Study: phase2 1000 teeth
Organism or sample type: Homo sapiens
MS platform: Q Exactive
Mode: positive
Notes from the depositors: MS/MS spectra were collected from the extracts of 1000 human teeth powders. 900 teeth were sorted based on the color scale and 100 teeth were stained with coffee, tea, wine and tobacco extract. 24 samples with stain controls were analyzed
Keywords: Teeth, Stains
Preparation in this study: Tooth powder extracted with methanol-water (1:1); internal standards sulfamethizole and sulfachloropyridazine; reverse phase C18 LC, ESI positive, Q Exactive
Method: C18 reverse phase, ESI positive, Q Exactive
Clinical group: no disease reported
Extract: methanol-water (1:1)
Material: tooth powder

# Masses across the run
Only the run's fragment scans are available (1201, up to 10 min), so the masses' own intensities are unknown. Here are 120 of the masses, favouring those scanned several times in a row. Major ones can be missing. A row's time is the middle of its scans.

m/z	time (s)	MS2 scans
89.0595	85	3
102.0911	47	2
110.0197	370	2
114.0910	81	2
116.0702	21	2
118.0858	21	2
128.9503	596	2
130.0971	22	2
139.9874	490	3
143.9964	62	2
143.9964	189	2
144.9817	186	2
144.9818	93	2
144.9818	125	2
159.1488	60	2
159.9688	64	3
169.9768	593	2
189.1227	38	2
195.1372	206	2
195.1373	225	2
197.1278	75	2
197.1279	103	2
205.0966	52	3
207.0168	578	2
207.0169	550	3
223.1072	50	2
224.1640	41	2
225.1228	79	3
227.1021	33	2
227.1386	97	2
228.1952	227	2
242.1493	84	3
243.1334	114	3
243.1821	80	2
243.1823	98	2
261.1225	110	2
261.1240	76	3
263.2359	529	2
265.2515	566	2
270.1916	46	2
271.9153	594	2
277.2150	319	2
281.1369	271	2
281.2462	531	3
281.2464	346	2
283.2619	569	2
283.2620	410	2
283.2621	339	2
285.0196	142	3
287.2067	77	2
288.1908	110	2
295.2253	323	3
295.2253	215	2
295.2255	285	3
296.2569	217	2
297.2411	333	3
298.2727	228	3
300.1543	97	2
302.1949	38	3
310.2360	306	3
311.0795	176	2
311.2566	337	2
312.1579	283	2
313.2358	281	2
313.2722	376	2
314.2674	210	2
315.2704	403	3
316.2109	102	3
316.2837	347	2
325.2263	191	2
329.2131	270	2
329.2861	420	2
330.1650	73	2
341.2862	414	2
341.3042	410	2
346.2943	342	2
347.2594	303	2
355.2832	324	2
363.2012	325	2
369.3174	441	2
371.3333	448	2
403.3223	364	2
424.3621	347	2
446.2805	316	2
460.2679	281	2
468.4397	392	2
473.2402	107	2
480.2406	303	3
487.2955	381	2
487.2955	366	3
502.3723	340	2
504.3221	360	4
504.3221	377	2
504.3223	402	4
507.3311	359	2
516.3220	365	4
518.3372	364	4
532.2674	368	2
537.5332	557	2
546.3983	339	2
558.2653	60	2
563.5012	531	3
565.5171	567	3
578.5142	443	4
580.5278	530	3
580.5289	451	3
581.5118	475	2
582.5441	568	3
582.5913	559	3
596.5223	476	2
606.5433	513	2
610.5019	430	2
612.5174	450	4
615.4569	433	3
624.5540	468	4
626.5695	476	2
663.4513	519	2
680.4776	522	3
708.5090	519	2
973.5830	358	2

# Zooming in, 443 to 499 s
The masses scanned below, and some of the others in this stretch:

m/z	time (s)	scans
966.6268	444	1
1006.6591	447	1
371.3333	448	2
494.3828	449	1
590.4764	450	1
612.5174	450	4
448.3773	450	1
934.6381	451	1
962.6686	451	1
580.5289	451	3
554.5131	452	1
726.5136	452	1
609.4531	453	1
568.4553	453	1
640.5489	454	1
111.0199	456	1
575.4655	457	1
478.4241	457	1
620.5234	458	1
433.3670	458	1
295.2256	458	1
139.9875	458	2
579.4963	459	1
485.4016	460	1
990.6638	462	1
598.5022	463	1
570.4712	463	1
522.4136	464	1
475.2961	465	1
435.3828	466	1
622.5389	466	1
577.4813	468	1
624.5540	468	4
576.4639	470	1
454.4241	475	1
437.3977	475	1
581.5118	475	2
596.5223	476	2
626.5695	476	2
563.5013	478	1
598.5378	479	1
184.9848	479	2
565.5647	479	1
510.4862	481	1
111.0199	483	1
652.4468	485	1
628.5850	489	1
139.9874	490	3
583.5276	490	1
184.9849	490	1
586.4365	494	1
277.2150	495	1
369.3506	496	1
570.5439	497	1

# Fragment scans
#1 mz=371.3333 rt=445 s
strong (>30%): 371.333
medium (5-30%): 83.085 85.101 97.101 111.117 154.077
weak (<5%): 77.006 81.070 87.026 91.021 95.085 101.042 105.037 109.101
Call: Tentative composition C23H47OS+.
Assigned peaks: 371.333 precursor; 111.117 C8H15+; 109.101 C8H13+; 105.037 C4H9OS+; 101.042 C5H9S+; 97.101 C7H13+; 95.085 C7H11+; 91.021 C3H7OS+; 87.026 C4H7S+; 85.101 C6H13+; 83.085 C6H11+; 81.070 C6H9+; 77.006 C2H5OS+

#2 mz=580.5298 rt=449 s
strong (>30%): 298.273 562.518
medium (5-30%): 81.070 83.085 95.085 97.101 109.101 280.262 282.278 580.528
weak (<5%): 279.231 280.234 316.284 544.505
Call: Probably Cer 36:2;O3, C36H69NO4, as [M+H]+.
Assigned peaks: 580.528 precursor; 562.518 C36H68NO3+ (loss of H2O); 316.284 C18H38NO3+; 298.273 C18H36NO2+; 282.278 C18H36NO+; 280.262 C18H34NO+; 109.101 C8H13+; 97.101 C7H13+; 95.085 C7H11+; 83.085 C6H11+; 81.070 C6H9+

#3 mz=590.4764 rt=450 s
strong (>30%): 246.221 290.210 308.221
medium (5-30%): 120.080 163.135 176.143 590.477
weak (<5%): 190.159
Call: Ion formula C36H64NO5+; adduct and structure open.
Assigned peaks: 590.477 precursor; 308.221 C18H30NO3+; 290.210 C18H28NO2+; 246.221 C17H28N+; 176.143 C12H18N+; 163.135 C11H17N+•; 120.080 C8H10N+

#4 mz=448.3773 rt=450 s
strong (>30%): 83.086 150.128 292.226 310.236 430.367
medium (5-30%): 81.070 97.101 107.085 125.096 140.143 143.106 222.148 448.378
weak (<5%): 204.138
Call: C28H50NO3+; most likely C28H49NO3 as [M+H]+. No structure assigned.
Assigned peaks: 448.378 precursor; 430.367 C28H48NO2+ (loss of H2O); 310.236 C18H32NO3+; 292.226 C18H30NO2+; 222.148 C13H20NO2+; 204.138 C13H18NO+; 150.128 C10H16N+; 143.106 C8H15O2+; 140.143 C9H18N+; 125.096 C8H13O+; 107.085 C8H11+; 97.101 C7H13+; 83.086 C6H11+; 81.070 C6H9+

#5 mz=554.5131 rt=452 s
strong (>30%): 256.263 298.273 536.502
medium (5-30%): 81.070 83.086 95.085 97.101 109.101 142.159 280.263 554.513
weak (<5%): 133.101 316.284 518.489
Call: C34H68NO4+; most likely C34H67NO4 as [M+H]+. No structure assigned. Class: Sphingolipids.
Assigned peaks: 554.513 precursor; 536.502 C34H66NO3+ (loss of H2O); 316.284 C18H38NO3+; 298.273 C18H36NO2+; 280.263 C18H34NO+; 256.263 C16H34NO+; 142.159 C9H20N+; 109.101 C8H13+; 97.101 C7H13+; 95.085 C7H11+; 83.086 C6H11+; 81.070 C6H9+

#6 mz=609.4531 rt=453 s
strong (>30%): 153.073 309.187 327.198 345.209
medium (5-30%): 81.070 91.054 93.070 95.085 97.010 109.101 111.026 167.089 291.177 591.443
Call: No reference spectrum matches. Tentative formulas, best first: C36H65O5S+, score 0.28. Losses from the precursor: H2O to 591.443. Small ions: 109.101 C8H13+, 95.085 C7H11+, 93.070 C7H9+, 91.054 C7H7+, 81.070 C6H9+.

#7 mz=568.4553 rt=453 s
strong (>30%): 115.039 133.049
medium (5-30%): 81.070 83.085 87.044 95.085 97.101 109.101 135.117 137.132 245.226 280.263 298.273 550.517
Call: Tentative composition C33H62NO6+.
Assigned peaks: 298.273 C18H36NO2+; 280.263 C18H34NO+; 245.226 C18H29+; 137.132 C10H17+; 135.117 C10H15+; 133.049 C5H9O4+; 115.039 C5H7O3+; 109.101 C8H13+; 97.101 C7H13+; 95.085 C7H11+; 87.044 C4H7O2+; 83.085 C6H11+; 81.070 C6H9+

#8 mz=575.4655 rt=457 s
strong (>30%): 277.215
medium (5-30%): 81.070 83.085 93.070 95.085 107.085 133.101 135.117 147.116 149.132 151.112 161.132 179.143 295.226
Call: The ion is best explained as C36H63O5+.
Assigned peaks: 295.226 C18H31O3+; 277.215 C18H29O2+; 179.143 C12H19O+; 161.132 C12H17+; 151.112 C10H15O+; 149.132 C11H17+; 147.116 C11H15+; 135.117 C10H15+; 133.101 C10H13+; 107.085 C8H11+; 95.085 C7H11+; 93.070 C7H9+; 83.085 C6H11+; 81.070 C6H9+

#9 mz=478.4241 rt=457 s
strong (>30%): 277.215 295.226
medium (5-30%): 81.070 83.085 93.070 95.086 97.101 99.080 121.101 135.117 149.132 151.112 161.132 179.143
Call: Tentative composition C30H56NO3+.
Assigned peaks: 295.226 C18H31O3+; 277.215 C18H29O2+; 179.143 C12H19O+; 161.132 C12H17+; 151.112 C10H15O+; 149.132 C11H17+; 135.117 C10H15+; 121.101 C9H13+; 99.080 C6H11O+; 97.101 C7H13+; 95.086 C7H11+; 93.070 C7H9+; 83.085 C6H11+; 81.070 C6H9+

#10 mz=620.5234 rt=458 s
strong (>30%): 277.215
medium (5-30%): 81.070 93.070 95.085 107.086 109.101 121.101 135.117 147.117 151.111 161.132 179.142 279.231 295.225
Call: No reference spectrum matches. Tentative formulas, best first: C38H70NO5+, score 0.87. The first would be C38H66O5 as [M+NH4]+. Under C38H70NO5+: fragments: 295.225 C18H31O3+, 279.231 C18H31O2+, 277.215 C18H29O2+, 179.142 C12H19O+, 161.132 C12H17+, 151.111 C10H15O+, 147.117 C11H15+, 135.117 C10H15+, 121.101 C9H13+, 109.101 C8H13+, 107.086 C8H11+, 95.085 C7H11+, 93.070 C7H9+, 81.070 C6H9+.

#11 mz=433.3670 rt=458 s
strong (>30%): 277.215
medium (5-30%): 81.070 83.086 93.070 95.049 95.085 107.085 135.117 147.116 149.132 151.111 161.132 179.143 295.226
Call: Tentative composition C28H49O3+.
Assigned peaks: 295.226 C18H31O3+; 277.215 C18H29O2+; 179.143 C12H19O+; 161.132 C12H17+; 151.111 C10H15O+; 149.132 C11H17+; 147.116 C11H15+; 135.117 C10H15+; 107.085 C8H11+; 95.085 C7H11+; 95.049 C6H7O+; 93.070 C7H9+; 83.086 C6H11+; 81.070 C6H9+

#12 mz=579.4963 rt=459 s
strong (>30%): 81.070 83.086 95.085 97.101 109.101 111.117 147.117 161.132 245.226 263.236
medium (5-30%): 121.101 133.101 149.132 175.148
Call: Tentative composition C36H67O5+.
Assigned peaks: 263.236 C18H31O+; 245.226 C18H29+; 175.148 C13H19+; 161.132 C12H17+; 149.132 C11H17+; 147.117 C11H15+; 133.101 C10H13+; 121.101 C9H13+; 111.117 C8H15+; 109.101 C8H13+; 97.101 C7H13+; 95.085 C7H11+; 83.086 C6H11+; 81.070 C6H9+

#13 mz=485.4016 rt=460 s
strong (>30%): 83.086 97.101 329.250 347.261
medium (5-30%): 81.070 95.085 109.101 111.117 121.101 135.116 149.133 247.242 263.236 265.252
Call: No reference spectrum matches. Tentative formulas, best first: C29H57O3S+, score 0.20. Small ions: 149.133 C11H17+, 135.116 C10H15+, 121.101 C9H13+, 111.117 C8H15+, 109.101 C8H13+, 97.101 C7H13+, 95.085 C7H11+, 83.086 C6H11+, 81.070 C6H9+.

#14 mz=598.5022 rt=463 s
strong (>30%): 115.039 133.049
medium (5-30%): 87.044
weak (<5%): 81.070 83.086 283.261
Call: Tentative composition C35H68NO6+.
Chance of each structure for C35H64O6 [M+NH4]+: 11% Corossoline, CCCCCCCCCCCCC(O)C1CCC(C(O)CCCCC(O)CCCCCCCC2=CC(C)OC2=O)O1; 4% Giganin, CCCCCCCCCCCCCCC(O)C(O)CCC=CCCC(O)CCCCCC(O)CC1=CC(C)OC1=O; 3% Murisolin, CCCCCCCCCCCCC(O)C1CCC(C(O)CCCCCCCCCCC(O)CC2=CC(C)OC2=O)O1; 82% other
Assigned peaks: 133.049 C5H9O4+; 115.039 C5H7O3+; 87.044 C4H7O2+

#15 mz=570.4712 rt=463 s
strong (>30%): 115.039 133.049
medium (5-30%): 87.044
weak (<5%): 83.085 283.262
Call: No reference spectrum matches. No formula scored well. Small ions: 115.039 C5H7O3+, 87.044 C4H7O2+.

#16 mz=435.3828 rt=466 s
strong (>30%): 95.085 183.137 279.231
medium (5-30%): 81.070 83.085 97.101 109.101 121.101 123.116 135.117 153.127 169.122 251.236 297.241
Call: Tentative composition C28H51O3+.
Assigned peaks: 297.241 C18H33O3+; 279.231 C18H31O2+; 251.236 C17H31O+; 183.137 C11H19O2+; 169.122 C10H17O2+; 153.127 C10H17O+; 135.117 C10H15+; 123.116 C9H15+; 121.101 C9H13+; 109.101 C8H13+; 97.101 C7H13+; 95.085 C7H11+; 83.085 C6H11+; 81.070 C6H9+

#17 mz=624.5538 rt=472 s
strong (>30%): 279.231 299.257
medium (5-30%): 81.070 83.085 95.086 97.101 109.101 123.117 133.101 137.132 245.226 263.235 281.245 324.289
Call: Tentative composition C38H74NO5+. A better scan would help confirm this.
Assigned peaks: 324.289 C20H38NO2+; 299.257 C18H35O3+; 279.231 C18H31O2+; 263.235 C18H31O+; 245.226 C18H29+; 137.132 C10H17+; 133.101 C10H13+; 123.117 C9H15+; 109.101 C8H13+; 97.101 C7H13+; 95.086 C7H11+; 83.085 C6H11+; 81.070 C6H9+

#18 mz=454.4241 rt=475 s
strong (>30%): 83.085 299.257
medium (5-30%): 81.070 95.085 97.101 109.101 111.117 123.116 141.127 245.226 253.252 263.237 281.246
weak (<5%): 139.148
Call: Tentative composition C28H56NO3+.
Assigned peaks: 299.257 C18H35O3+; 281.246 C18H33O2+; 253.252 C17H33O+; 245.226 C18H29+; 141.127 C9H17O+; 139.148 C10H19+; 123.116 C9H15+; 111.117 C8H15+; 109.101 C8H13+; 97.101 C7H13+; 95.085 C7H11+; 83.085 C6H11+; 81.070 C6H9+

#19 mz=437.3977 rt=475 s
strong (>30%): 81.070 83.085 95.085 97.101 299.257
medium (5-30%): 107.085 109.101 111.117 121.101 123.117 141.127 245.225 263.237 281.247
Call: Tentative composition C28H53O3+.
Assigned peaks: 299.257 C18H35O3+; 281.247 C18H33O2+; 263.237 C18H31O+; 141.127 C9H17O+; 123.117 C9H15+; 121.101 C9H13+; 111.117 C8H15+; 109.101 C8H13+; 107.085 C8H11+; 97.101 C7H13+; 95.085 C7H11+; 83.085 C6H11+; 81.070 C6H9+

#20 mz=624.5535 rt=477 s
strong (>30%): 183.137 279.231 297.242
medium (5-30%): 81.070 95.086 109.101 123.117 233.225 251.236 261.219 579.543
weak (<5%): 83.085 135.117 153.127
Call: Tentative composition C38H74NO5+.
Assigned peaks: 297.242 C18H33O3+; 279.231 C18H31O2+; 261.219 C18H29O+; 251.236 C17H31O+; 183.137 C11H19O2+; 153.127 C10H17O+; 135.117 C10H15+; 123.117 C9H15+; 109.101 C8H13+; 95.086 C7H11+; 83.085 C6H11+; 81.070 C6H9+

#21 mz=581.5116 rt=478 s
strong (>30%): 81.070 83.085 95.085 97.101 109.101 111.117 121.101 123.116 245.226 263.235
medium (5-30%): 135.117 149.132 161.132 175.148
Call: C36H69O5+; most likely C36H68O5 as [M+H]+. No structure assigned.
Chance of each structure for C36H68O5 [M+H]+: 16% 12-(12-hydroxyoctadecanoyloxy)octadec-9-enoic acid, CCCCCCC(O)CCCCCCCCCCC(=O)OC(CC=CCCCCCCCC(=O)O)CCCCCC; 7% [(Z,12R)-12-hydroxyoctadec-9-enoyl] 12-hydroxyoctadecanoate, CCCCCCC(O)CC=CCCCCCCCC(=O)OC(=O)CCCCCCCCCCC(O)CCCCCC; 77% other
Assigned peaks: 263.235 C18H31O+; 245.226 C18H29+; 175.148 C13H19+; 161.132 C12H17+; 149.132 C11H17+; 135.117 C10H15+; 123.116 C9H15+; 121.101 C9H13+; 111.117 C8H15+; 109.101 C8H13+; 97.101 C7H13+; 95.085 C7H11+; 83.085 C6H11+; 81.070 C6H9+

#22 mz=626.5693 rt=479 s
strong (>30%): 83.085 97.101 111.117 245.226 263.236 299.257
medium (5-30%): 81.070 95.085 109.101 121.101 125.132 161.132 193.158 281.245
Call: Tentative composition C38H76NO5+.
Assigned peaks: 299.257 C18H35O3+; 263.236 C18H31O+; 245.226 C18H29+; 193.158 C13H21O+; 161.132 C12H17+; 125.132 C9H17+; 121.101 C9H13+; 111.117 C8H15+; 109.101 C8H13+; 97.101 C7H13+; 95.085 C7H11+; 83.085 C6H11+; 81.070 C6H9+

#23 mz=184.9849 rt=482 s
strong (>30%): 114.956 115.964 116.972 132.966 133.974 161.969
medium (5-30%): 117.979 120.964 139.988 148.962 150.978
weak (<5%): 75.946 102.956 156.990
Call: Likely inorganic or metal-containing ion.

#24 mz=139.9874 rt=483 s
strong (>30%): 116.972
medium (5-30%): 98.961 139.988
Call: Likely inorganic or metal-containing ion.

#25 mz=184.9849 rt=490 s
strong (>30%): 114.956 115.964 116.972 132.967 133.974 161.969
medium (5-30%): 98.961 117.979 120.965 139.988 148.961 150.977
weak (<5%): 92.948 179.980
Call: Likely inorganic or metal-containing ion.

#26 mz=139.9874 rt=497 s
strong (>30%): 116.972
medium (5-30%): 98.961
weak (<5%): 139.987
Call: Likely inorganic or metal-containing ion. A better scan would help confirm this.

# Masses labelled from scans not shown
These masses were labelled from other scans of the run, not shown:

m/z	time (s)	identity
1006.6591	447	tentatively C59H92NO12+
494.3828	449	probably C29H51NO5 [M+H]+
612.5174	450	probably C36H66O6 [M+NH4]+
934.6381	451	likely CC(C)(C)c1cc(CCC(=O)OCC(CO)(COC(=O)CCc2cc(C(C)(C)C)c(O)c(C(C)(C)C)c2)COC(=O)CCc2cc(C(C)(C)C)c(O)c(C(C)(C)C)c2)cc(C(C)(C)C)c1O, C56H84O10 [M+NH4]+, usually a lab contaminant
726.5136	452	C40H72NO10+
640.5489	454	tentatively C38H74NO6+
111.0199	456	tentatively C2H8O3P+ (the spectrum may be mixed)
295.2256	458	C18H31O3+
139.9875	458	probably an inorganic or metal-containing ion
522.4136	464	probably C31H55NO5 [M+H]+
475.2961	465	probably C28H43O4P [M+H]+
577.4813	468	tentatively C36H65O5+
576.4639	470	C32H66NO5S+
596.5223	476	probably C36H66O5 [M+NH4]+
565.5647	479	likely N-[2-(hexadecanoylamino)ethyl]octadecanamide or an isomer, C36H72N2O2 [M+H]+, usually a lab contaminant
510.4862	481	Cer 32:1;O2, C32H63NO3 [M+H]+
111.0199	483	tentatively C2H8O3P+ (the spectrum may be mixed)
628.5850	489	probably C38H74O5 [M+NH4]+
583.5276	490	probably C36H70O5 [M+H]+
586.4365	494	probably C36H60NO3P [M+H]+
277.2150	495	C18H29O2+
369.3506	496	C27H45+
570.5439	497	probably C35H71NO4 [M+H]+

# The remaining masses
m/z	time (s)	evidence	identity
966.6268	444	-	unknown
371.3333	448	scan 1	tentatively C23H47OS+
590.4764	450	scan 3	C36H64NO5+
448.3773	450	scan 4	probably C28H49NO3 [M+H]+
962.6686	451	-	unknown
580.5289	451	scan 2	likely Cer 36:2;O3, C36H69NO4 [M+H]+
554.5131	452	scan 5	probably C34H67NO4 [M+H]+
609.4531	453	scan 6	unknown
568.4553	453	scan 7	tentatively C33H62NO6+
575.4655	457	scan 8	C36H63O5+
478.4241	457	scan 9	tentatively C30H56NO3+
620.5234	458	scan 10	unknown
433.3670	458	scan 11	tentatively C28H49O3+
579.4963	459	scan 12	tentatively C36H67O5+
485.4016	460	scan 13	unknown
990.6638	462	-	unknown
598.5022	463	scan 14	tentatively C35H68NO6+
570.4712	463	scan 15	unknown
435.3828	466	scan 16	tentatively C28H51O3+
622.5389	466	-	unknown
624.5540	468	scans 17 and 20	tentatively C38H74NO5+
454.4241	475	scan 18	tentatively C28H56NO3+
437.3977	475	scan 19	tentatively C28H53O3+
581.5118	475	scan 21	probably C36H68O5 [M+H]+
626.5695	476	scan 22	tentatively C38H76NO5+
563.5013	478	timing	probably [M+H-H2O]+ of the molecule that gives 581.5118 (C36H68O5)
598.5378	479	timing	probably [M+NH4]+ of the molecule that gives 581.5118 (C36H68O5)
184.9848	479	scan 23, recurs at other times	probably an inorganic or metal-containing ion (perhaps background, or a peak's tail)
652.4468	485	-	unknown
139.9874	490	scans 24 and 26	probably an inorganic or metal-containing ion
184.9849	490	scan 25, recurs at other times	probably an inorganic or metal-containing ion (perhaps background, or a peak's tail)

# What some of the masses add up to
- At 475 s, 3 masses probably come from one molecule, C36H68O5: 581.5118 [M+H]+, 598.5378 [M+NH4]+ and 563.5013 [M+H-H2O]+.